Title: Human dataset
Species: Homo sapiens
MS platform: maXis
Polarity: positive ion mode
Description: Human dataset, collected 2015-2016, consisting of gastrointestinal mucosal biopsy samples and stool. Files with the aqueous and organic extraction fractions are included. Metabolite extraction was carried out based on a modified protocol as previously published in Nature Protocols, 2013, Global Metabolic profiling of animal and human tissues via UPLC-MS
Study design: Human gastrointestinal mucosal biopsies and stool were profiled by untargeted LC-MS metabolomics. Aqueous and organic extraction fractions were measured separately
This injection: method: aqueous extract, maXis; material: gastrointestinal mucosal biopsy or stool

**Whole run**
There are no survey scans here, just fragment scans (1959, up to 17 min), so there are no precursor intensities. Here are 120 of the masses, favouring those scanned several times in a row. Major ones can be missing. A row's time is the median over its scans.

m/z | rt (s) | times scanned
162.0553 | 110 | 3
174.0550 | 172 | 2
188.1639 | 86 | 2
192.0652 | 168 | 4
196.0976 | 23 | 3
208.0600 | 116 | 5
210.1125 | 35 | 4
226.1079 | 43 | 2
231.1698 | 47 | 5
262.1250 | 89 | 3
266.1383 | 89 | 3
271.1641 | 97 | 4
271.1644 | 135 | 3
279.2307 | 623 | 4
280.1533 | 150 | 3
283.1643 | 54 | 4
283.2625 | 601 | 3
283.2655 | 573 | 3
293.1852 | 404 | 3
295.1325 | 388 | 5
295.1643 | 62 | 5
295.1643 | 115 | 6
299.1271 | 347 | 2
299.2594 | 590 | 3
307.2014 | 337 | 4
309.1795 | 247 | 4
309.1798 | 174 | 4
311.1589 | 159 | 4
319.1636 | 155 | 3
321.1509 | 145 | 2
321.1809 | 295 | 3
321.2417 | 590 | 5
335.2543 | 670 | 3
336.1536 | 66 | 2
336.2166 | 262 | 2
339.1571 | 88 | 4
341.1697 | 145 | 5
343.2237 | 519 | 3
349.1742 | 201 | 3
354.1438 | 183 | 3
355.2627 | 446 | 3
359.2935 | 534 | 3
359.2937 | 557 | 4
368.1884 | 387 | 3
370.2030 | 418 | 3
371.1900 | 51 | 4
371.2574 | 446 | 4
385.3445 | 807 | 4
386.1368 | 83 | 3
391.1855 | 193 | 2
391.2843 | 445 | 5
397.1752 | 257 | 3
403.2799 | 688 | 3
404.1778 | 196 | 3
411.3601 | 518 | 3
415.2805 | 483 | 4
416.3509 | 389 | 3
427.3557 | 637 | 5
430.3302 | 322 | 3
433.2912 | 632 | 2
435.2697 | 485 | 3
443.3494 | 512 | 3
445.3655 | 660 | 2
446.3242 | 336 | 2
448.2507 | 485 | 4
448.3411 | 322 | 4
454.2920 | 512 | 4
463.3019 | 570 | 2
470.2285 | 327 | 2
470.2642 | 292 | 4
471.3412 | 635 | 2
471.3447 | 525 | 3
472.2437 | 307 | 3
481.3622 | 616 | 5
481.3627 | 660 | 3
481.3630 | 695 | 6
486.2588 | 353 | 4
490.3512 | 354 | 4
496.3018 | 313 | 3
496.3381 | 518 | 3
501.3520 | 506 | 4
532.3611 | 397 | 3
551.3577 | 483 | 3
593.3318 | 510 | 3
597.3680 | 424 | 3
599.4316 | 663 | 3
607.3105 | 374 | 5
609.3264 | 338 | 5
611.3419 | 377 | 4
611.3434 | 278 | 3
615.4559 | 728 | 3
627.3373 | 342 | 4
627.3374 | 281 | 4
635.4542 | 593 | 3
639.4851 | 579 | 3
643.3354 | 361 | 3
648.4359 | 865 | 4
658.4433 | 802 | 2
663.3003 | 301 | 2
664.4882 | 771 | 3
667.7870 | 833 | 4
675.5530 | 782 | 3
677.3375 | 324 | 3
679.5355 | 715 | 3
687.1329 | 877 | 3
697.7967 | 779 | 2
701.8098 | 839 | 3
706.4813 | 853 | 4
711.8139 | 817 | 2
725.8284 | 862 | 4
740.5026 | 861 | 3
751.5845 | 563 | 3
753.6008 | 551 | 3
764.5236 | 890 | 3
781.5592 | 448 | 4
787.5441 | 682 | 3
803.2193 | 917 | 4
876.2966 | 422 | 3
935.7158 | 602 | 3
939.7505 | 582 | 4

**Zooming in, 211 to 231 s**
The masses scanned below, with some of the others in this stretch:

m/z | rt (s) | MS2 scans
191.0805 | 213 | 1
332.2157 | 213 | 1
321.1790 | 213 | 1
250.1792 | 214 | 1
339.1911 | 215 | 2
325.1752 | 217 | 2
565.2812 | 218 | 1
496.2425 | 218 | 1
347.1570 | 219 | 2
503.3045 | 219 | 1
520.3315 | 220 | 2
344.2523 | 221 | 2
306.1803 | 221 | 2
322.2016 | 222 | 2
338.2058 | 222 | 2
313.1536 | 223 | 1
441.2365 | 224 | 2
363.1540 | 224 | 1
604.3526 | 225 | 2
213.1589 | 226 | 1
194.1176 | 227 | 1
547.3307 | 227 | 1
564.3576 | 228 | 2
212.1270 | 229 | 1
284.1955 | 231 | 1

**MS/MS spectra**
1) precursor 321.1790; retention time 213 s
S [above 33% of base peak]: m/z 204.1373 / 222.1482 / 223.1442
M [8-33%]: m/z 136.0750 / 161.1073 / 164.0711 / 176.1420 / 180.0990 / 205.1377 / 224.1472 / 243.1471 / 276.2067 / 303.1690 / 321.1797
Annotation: Likely formula C17H24N2O4 ([M+H]+, ion C17H25N2O4+). This scan alone may not settle the call. Confidence 0.75.
Peak assignments:
- 321.1797 C17H25N2O4+ precursor
- 303.1690 C17H23N2O3+ (loss of H2O)
- 223.1442 C12H19N2O2+ (loss of C5H6O2)
- 222.1482 C13H20NO2+ (loss of C4H5NO2)
- 204.1373 C13H18NO+
- 164.0711 C9H10NO2+
- 161.1073 C10H13N2+
- 136.0750 C8H10NO+

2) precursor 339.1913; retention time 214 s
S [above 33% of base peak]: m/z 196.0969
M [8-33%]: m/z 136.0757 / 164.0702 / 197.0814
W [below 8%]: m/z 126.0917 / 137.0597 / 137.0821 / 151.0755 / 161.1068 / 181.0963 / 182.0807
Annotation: Low-mass fragments fit 161.1068 C10H13N2+, 136.0757 C8H10NO+, 126.0917 C7H12NO+. Tentative formulas, best first: C17H27N2O5+, score 0.14.

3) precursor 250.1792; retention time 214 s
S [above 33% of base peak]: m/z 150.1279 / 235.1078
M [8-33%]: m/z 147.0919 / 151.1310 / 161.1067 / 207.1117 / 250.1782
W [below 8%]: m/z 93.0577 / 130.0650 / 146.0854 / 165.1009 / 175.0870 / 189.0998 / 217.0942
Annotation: Composition C15H24NO2+; not identified further.

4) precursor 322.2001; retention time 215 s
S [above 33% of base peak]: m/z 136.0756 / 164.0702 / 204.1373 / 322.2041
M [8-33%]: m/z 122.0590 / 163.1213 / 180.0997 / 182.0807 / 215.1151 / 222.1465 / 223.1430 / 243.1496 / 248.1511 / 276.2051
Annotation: Tentative formulas, best first: C18H28NO4+, score 0.53. Assuming C18H28NO4+: assigned product ions: 204.1373 C13H18NO+, 182.0807 C9H12NO3+, 164.0702 C9H10NO2+, 136.0756 C8H10NO+, 122.0590 C7H8NO+.

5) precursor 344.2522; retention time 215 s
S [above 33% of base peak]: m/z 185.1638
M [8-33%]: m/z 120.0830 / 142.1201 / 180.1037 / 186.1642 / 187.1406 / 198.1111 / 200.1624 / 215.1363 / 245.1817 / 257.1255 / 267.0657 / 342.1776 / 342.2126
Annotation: Best ion formula, uncertain: C17H34N3O4+. This scan alone may not settle the call. Some main peaks are unassigned, so the spectrum may be mixed.

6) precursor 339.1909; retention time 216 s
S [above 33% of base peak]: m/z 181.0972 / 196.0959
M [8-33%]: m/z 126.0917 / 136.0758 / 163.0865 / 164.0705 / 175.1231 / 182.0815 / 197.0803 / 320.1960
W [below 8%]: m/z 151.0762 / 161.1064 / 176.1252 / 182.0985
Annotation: Low-mass fragments fit 161.1064 C10H13N2+, 136.0758 C8H10NO+, 126.0917 C7H12NO+. Tentative formulas, best first: C17H27N2O5+, score 0.32.

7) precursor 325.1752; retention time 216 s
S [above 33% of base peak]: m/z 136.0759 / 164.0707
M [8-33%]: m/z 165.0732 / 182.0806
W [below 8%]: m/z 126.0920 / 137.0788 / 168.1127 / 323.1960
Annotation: Best ion formula, uncertain: C16H25N2O5+. The call may need more than this one scan. Confidence 0.69.
Peak assignments:
- 182.0806 C9H12NO3+
- 164.0707 C9H10NO2+
- 136.0759 C8H10NO+
- 126.0920 C7H12NO+

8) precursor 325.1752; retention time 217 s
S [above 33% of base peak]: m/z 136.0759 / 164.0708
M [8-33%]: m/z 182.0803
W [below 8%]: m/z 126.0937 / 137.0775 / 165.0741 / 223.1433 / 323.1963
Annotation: Best ion formula, uncertain: C16H25N2O5+. The call may need more than this one scan. Confidence 0.70.
Peak assignments:
- 182.0803 C9H12NO3+
- 164.0708 C9H10NO2+
- 136.0759 C8H10NO+

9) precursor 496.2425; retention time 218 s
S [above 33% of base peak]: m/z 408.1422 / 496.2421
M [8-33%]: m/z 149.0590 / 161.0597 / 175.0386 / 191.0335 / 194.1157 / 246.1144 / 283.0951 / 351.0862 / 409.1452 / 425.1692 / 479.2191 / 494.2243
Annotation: Likely formula C27H33N3O6 ([M+H]+, ion C27H34N3O6+). This scan alone may not settle the call. Confidence 0.72.
Peak assignments:
- 496.2421 C27H34N3O6+ precursor
- 479.2191 C27H31N2O6+ (loss of NH3)
- 425.1692 C23H25N2O6+ (loss of C4H9N)
- 408.1422 C23H22NO6+ (loss of C4H12N2)
- 351.0862 C20H15O6+
- 191.0335 C10H7O4+
- 175.0386 C10H7O3+
- 161.0597 C10H9O2+
- 149.0590 C9H9O2+
Chance of each structure for C27H33N3O6 [M+H]+:
- COc1ccc2cc1Oc1cc(cc(OC)c1O)C=CC(=O)NCCCCNCCCNC(=O)C=C2, p=5%
- COc1cc2cc(OC)c1C=CC(=O)NCCCCNCCCNC(=O)C=Cc1ccc(O)c(c1)O2, p=3%
- COc1cc2ccc1Oc1cc(cc(OC)c1O)C=CC(=O)NCCCCNCCCNC(=O)C=C2 (in silico), p=3%
- something else, p=89%

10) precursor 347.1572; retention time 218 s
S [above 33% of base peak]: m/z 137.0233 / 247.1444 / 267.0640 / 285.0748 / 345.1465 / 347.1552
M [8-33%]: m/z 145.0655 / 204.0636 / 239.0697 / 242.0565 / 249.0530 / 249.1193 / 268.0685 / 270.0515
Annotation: Not annotated.

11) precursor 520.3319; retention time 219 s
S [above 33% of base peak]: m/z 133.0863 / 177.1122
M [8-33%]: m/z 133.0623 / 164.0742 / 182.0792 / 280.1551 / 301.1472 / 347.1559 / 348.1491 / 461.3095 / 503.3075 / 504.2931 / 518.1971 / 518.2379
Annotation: Best ion formula, uncertain: C22H50NO12+.

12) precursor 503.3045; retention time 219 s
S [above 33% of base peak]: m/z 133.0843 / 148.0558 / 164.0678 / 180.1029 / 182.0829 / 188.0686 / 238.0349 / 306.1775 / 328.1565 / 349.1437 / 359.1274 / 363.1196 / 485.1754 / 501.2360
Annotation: Composition C22H47O12+; not identified further. This scan alone may not settle the call. Some main peaks are unassigned, so the spectrum may be mixed.

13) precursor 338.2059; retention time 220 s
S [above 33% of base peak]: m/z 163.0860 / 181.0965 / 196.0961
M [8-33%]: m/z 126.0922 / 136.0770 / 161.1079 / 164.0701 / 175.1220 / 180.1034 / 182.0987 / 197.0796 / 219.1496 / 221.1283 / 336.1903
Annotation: Best ion formula, uncertain: C17H28N3O4+. Confidence 0.69.
Peak assignments:
- 221.1283 C12H17N2O2+
- 219.1496 C13H19N2O+
- 196.0961 C10H14NO3+
- 181.0965 C9H13N2O2+
- 175.1220 C11H15N2+
- 164.0701 C9H10NO2+
- 163.0860 C9H11N2O+
- 161.1079 C10H13N2+

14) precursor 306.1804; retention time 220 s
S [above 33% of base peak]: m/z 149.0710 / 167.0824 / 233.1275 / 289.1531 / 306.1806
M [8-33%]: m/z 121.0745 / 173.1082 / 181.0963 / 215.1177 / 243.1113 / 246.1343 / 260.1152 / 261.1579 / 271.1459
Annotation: Best ion formula, uncertain: C16H24N3O3+. Confidence 0.86.
Peak assignments:
- 306.1806 C16H24N3O3+ precursor
- 289.1531 C16H21N2O3+ (loss of NH3)
- 261.1579 C15H21N2O2+ (loss of CH3NO)
- 260.1152 C14H16N2O3+•
- 243.1113 C14H15N2O2+
- 233.1275 C13H17N2O2+ (loss of C3H7NO)
- 215.1177 C13H15N2O+ (loss of C3H9NO2)
- 181.0963 C9H13N2O2+
- 149.0710 C8H9N2O+

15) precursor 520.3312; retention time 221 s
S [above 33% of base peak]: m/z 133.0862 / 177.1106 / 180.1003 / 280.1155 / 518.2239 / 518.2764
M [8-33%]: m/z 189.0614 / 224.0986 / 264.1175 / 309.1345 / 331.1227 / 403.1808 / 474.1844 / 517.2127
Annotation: Composition C22H50NO12+; not identified further. This scan alone may not settle the call.

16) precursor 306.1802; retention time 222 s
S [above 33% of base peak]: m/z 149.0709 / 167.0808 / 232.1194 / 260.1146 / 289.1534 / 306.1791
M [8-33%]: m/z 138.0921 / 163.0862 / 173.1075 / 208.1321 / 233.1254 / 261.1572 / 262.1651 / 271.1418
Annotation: Best ion formula, uncertain: C16H24N3O3+. This scan alone may not settle the call. Confidence 0.84.
Peak assignments:
- 306.1791 C16H24N3O3+ precursor
- 289.1534 C16H21N2O3+ (loss of NH3)
- 260.1146 C14H16N2O3+•
- 232.1194 C13H16N2O2+•
- 208.1321 C12H18NO2+ (loss of C4H6N2O)
- 173.1075 C11H13N2+
- 167.0808 C8H11N2O2+
- 163.0862 C9H11N2O+
- 149.0709 C8H9N2O+
- 138.0921 C8H12NO+

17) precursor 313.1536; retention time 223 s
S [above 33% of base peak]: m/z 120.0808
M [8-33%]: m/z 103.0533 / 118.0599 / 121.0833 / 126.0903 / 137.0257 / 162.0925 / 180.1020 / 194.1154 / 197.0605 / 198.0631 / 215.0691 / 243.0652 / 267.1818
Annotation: Likely formula C18H20N2O3 ([M+H]+, ion C18H21N2O3+). Confidence 0.97. Likely class: Carboxylic acids and derivatives.
Peak assignments:
- 215.0691 C13H11O3+ (loss of C5H10N2)
- 197.0605 C13H9O2+
- 180.1020 C10H14NO2+
- 126.0903 C7H12NO+
- 120.0808 C8H10N+
- 103.0533 C8H7+
Chance of each structure for C18H20N2O3 [M+H]+:
- Phe-Phe, NC(Cc1ccccc1)C(=O)NC(Cc1ccccc1)C(=O)O, p=35%
- Cc1ccc(NC(=O)NC(Cc2ccccc2)C(=O)O)cc1C, p=10%
- something else, p=55%

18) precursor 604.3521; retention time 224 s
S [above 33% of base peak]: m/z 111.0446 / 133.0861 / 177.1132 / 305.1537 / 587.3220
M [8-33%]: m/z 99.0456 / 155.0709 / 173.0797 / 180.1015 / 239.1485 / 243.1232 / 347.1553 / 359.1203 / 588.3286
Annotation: Best ion formula, uncertain: C26H54NO14+. This scan alone may not settle the call.

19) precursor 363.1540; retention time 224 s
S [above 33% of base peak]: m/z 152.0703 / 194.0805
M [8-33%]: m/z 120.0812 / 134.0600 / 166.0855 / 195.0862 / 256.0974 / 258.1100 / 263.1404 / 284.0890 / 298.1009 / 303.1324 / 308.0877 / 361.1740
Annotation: Likely formula C18H22N2O6 ([M+H]+, ion C18H23N2O6+). Confidence 0.75.
Peak assignments:
- 303.1324 C16H19N2O4+ (loss of C2H4O2)
- 258.1100 C12H18O6+•
- 256.0974 C15H14NO3+
- 194.0805 C10H12NO3+
- 166.0855 C9H12NO2+
- 152.0703 C8H10NO2+
- 134.0600 C8H8NO+
- 120.0812 C8H10N+

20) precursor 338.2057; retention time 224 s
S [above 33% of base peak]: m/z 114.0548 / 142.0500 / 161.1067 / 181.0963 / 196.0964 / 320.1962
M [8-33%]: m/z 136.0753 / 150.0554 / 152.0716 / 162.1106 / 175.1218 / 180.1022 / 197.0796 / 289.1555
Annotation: Best formula C17H27N3O4 as [M+H]+; not identified further.
Peak assignments:
- 320.1962 C17H26N3O3+ (loss of H2O)
- 289.1555 C16H21N2O3+
- 196.0964 C10H14NO3+
- 181.0963 C9H13N2O2+
- 180.1022 C10H14NO2+
- 175.1218 C11H15N2+
- 161.1067 C10H13N2+
- 150.0554 C8H8NO2+
- 142.0500 C6H8NO3+
- 136.0753 C8H10NO+
- 114.0548 C5H8NO2+

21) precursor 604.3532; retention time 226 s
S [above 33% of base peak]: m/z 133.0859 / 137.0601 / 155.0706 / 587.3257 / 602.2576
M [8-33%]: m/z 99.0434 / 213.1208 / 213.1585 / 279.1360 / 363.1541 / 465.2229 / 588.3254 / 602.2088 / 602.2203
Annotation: Best ion formula, uncertain: C26H54NO14+. This scan alone may not settle the call. Confidence 0.75.
Peak assignments:
- 588.3254 C25H50NO14+ (loss of CH4)
- 587.3257 C26H51O14+ (loss of NH3)
- 279.1360 C19H19O2+
- 155.0706 C8H11O3+
- 137.0601 C8H9O2+
- 133.0859 C6H13O3+
- 99.0434 C5H7O2+

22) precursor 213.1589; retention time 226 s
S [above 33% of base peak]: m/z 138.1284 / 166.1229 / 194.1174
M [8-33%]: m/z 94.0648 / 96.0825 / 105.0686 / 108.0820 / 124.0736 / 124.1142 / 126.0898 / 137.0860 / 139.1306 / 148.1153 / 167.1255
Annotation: Best ion formula, uncertain: C11H21N2O2+. Some main peaks are unassigned, so the spectrum may be mixed.

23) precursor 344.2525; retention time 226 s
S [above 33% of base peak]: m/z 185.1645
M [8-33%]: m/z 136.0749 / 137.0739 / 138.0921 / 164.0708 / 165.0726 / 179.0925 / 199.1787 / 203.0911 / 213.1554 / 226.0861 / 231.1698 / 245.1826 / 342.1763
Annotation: Best ion formula, uncertain: C17H34N3O4+. This scan alone may not settle the call.

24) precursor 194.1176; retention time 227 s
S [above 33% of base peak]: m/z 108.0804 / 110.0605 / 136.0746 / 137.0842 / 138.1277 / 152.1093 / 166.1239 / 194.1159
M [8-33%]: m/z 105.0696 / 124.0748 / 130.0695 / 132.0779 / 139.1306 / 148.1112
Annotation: Best ion formula, uncertain: C11H16NO2+. Confidence 0.83.
Peak assignments:
- 194.1159 C11H16NO2+ precursor
- 148.1112 C10H14N+ (loss of CH2O2)
- 138.1277 C9H16N+ (loss of C2O2)
- 137.0842 C8H11NO+•
- 136.0746 C8H10NO+ (loss of C3H6O)
- 124.0748 C7H10NO+ (loss of C4H6O)
- 110.0605 C6H8NO+ (loss of C5H8O)
- 108.0804 C7H10N+ (loss of C4H6O2)
- 105.0696 C8H9+ (loss of C3H7NO2)

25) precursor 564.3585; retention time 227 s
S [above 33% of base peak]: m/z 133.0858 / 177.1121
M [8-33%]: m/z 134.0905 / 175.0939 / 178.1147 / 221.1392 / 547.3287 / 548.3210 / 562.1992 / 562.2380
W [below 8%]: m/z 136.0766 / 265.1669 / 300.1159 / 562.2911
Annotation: [M+NH4]+ of C24H50O13, probably dodecaethylene glycol, OCCOCCOCCOCCOCCOCCOCCOCCOCCOCCOCCOCCO. Confidence 0.82. Likely class: Organooxygen compounds.
Peak assignments:
- 547.3287 C24H51O13+ (loss of NH3)
- 221.1392 C10H21O5+ from *CCOCCOCCOCCOCCO
- 177.1121 C8H17O4+ from *CCOCCOCCOCCO
- 133.0858 C6H13O3+ from *CCOCCOCCO
Chance of each structure for C24H50O13 [M+NH4]+:
- dodecaethylene glycol, OCCOCCOCCOCCOCCOCCOCCOCCOCCOCCOCCOCCO, p=82%
- something else, p=18%

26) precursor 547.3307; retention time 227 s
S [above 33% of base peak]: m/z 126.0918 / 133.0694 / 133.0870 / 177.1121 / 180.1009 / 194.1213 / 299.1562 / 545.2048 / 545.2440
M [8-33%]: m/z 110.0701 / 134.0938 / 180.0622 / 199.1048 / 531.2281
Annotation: Comes out with scan 25, and together they fit one molecule, C24H50O13, as [M+NH4]+ there and [M+H]+ here. That would make the ion C24H51O13+.

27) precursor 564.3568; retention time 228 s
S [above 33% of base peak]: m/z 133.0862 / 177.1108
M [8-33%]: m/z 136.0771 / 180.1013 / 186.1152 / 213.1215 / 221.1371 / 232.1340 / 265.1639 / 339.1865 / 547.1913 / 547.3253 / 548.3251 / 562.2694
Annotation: Composition C24H54NO13+; not identified further.

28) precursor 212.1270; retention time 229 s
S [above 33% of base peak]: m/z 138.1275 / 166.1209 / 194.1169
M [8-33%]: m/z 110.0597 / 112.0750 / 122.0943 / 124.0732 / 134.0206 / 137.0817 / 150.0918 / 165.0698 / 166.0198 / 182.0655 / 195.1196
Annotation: Composition C11H18NO3+; not identified further. Some main peaks are unassigned, so the spectrum may be mixed.

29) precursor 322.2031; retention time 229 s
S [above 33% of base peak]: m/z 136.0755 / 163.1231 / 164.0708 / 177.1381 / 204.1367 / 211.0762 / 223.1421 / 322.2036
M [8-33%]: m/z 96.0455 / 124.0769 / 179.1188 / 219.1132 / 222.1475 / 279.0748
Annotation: Low-mass fragments fit 163.1231 C10H15N2+.

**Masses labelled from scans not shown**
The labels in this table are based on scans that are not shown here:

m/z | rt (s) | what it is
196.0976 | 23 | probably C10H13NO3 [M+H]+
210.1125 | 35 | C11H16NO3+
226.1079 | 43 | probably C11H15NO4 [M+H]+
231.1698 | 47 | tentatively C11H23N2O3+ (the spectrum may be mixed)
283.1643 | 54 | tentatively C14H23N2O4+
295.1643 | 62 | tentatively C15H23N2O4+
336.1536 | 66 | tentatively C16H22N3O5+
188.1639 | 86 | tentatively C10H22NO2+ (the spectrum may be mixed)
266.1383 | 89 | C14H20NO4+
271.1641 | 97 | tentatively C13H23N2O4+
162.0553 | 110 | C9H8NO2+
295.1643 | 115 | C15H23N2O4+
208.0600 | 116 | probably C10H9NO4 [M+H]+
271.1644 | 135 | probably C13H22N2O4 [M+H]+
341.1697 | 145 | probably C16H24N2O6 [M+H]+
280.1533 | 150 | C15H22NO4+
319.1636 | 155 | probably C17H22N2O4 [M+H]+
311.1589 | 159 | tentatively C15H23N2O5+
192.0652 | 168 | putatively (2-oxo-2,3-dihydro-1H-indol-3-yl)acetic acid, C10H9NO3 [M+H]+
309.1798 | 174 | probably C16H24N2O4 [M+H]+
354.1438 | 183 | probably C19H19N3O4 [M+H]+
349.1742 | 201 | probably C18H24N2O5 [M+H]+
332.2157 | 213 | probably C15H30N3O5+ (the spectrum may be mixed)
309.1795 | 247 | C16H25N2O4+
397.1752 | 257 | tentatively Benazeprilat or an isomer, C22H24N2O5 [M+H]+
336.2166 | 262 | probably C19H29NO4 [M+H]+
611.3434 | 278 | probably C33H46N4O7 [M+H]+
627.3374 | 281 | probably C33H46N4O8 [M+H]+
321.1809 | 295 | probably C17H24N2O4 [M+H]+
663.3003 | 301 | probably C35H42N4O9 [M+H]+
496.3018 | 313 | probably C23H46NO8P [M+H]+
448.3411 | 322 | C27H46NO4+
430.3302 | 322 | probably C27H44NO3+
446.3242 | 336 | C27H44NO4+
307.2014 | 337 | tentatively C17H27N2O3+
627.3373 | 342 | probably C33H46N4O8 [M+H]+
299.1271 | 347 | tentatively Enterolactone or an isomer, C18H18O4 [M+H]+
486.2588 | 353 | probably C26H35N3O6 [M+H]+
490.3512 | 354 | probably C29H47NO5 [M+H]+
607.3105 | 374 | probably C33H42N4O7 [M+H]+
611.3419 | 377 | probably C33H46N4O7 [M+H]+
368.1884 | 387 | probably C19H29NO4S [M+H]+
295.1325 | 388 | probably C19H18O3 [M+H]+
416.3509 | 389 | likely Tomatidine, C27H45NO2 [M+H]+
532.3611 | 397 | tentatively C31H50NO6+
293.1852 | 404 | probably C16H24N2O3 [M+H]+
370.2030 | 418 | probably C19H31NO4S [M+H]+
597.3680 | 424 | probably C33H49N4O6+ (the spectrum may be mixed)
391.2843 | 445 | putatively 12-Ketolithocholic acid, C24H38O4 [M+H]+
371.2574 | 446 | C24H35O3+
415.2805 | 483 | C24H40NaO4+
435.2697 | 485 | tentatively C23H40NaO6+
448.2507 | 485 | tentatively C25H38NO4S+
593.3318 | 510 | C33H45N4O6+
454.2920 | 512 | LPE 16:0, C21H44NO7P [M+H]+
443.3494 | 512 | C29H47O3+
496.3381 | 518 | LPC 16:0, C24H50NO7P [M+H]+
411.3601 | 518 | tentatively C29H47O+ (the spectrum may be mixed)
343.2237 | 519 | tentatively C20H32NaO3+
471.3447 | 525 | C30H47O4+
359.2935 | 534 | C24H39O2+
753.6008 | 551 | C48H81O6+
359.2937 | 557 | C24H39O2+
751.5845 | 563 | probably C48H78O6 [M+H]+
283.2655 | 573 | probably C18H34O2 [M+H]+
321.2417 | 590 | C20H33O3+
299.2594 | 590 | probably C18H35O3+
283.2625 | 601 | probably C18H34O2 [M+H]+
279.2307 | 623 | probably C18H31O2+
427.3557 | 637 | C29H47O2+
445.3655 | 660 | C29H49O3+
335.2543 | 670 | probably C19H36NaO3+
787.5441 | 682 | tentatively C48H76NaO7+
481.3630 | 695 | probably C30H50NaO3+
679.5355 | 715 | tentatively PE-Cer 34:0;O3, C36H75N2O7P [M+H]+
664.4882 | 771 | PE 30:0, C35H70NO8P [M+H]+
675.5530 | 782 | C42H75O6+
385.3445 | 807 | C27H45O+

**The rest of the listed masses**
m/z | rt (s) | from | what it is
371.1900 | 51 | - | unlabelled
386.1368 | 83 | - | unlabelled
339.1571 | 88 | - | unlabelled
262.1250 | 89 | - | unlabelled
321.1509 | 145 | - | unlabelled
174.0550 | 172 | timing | probably [M+H-H2O]+ of the molecule that gives 192.0652 (putatively (2-oxo-2,3-dihydro-1H-indol-3-yl)acetic acid)
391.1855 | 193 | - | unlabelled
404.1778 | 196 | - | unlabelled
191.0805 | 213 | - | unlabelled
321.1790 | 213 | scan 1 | probably C17H24N2O4 [M+H]+
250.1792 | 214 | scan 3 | probably C15H24NO2+
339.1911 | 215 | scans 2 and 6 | unlabelled
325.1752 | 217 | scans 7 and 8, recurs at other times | tentatively C16H25N2O5+ (perhaps background, or a peak's tail)
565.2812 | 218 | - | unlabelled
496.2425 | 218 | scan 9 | probably C27H33N3O6 [M+H]+
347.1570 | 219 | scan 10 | unlabelled
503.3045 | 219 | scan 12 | probably C22H47O12+ (the spectrum may be mixed)
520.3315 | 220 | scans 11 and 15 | tentatively C22H50NO12+, in a PEG-type series, so probably a contaminant
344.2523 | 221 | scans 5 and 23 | tentatively C17H34N3O4+ (the spectrum may be mixed)
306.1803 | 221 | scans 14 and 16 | tentatively C16H24N3O3+
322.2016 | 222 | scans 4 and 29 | unlabelled
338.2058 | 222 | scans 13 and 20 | probably C17H27N3O4 [M+H]+
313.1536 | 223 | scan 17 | probably C18H20N2O3 [M+H]+
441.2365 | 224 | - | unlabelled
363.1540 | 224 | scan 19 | probably C18H22N2O6 [M+H]+
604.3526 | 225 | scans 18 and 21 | tentatively C26H54NO14+, in a PEG-type series, so probably a contaminant
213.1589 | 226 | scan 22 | tentatively C11H21N2O2+ (the spectrum may be mixed)
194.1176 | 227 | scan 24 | tentatively C11H16NO2+
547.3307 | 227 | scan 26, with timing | probably [M+H]+ of the molecule that gives 564.3576 (likely dodecaethylene glycol), usually a lab contaminant
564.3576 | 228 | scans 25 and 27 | likely dodecaethylene glycol, C24H50O13 [M+NH4]+, usually a lab contaminant
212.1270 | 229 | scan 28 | probably C11H18NO3+ (the spectrum may be mixed)
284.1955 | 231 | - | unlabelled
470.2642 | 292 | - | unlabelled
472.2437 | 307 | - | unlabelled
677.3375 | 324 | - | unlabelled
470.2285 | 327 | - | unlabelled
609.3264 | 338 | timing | probably [M+H-H2O]+ of the molecule that gives 627.3373 (C33H46N4O8)
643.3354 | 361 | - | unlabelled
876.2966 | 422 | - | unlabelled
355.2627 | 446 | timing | probably [M+H-2H2O]+ of the molecule that gives 391.2843 (putatively 12-Ketolithocholic acid)
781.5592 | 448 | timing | probably [2M+H]+ of the molecule that gives 391.2843 (putatively 12-Ketolithocholic acid)
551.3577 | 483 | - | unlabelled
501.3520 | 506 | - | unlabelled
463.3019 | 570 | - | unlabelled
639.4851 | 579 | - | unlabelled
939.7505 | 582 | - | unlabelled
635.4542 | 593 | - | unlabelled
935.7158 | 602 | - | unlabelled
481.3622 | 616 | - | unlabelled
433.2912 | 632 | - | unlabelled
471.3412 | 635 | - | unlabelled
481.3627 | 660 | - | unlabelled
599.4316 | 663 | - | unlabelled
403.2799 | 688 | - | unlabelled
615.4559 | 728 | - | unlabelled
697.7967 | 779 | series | probably an ethoxylated polymer, in a series 44.026 Da apart in neutral mass
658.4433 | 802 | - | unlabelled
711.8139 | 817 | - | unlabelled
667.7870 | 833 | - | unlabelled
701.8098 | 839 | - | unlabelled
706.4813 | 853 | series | probably an ethoxylated polymer, in a series 44.026 Da apart in neutral mass
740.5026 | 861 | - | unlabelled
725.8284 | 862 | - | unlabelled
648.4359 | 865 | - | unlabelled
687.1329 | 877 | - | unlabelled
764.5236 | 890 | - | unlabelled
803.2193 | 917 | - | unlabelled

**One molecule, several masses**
- At 168 s, 2 masses probably come from one molecule, putatively (2-oxo-2,3-dihydro-1H-indol-3-yl)acetic acid (C10H9NO3): 192.0652 [M+H]+ and 174.0550 [M+H-H2O]+.
- At 228 s, 2 masses probably come from one molecule, likely dodecaethylene glycol (C24H50O13), usually a lab contaminant: 564.3576 [M+NH4]+ and 547.3307 [M+H]+.
- At 342 s, 2 masses probably come from one molecule, C33H46N4O8: 627.3373 [M+H]+ and 609.3264 [M+H-H2O]+.
- At 445 s, 3 masses probably come from one molecule, putatively 12-Ketolithocholic acid (C24H38O4): 391.2843 [M+H]+, 355.2627 [M+H-2H2O]+ and 781.5592 [2M+H]+.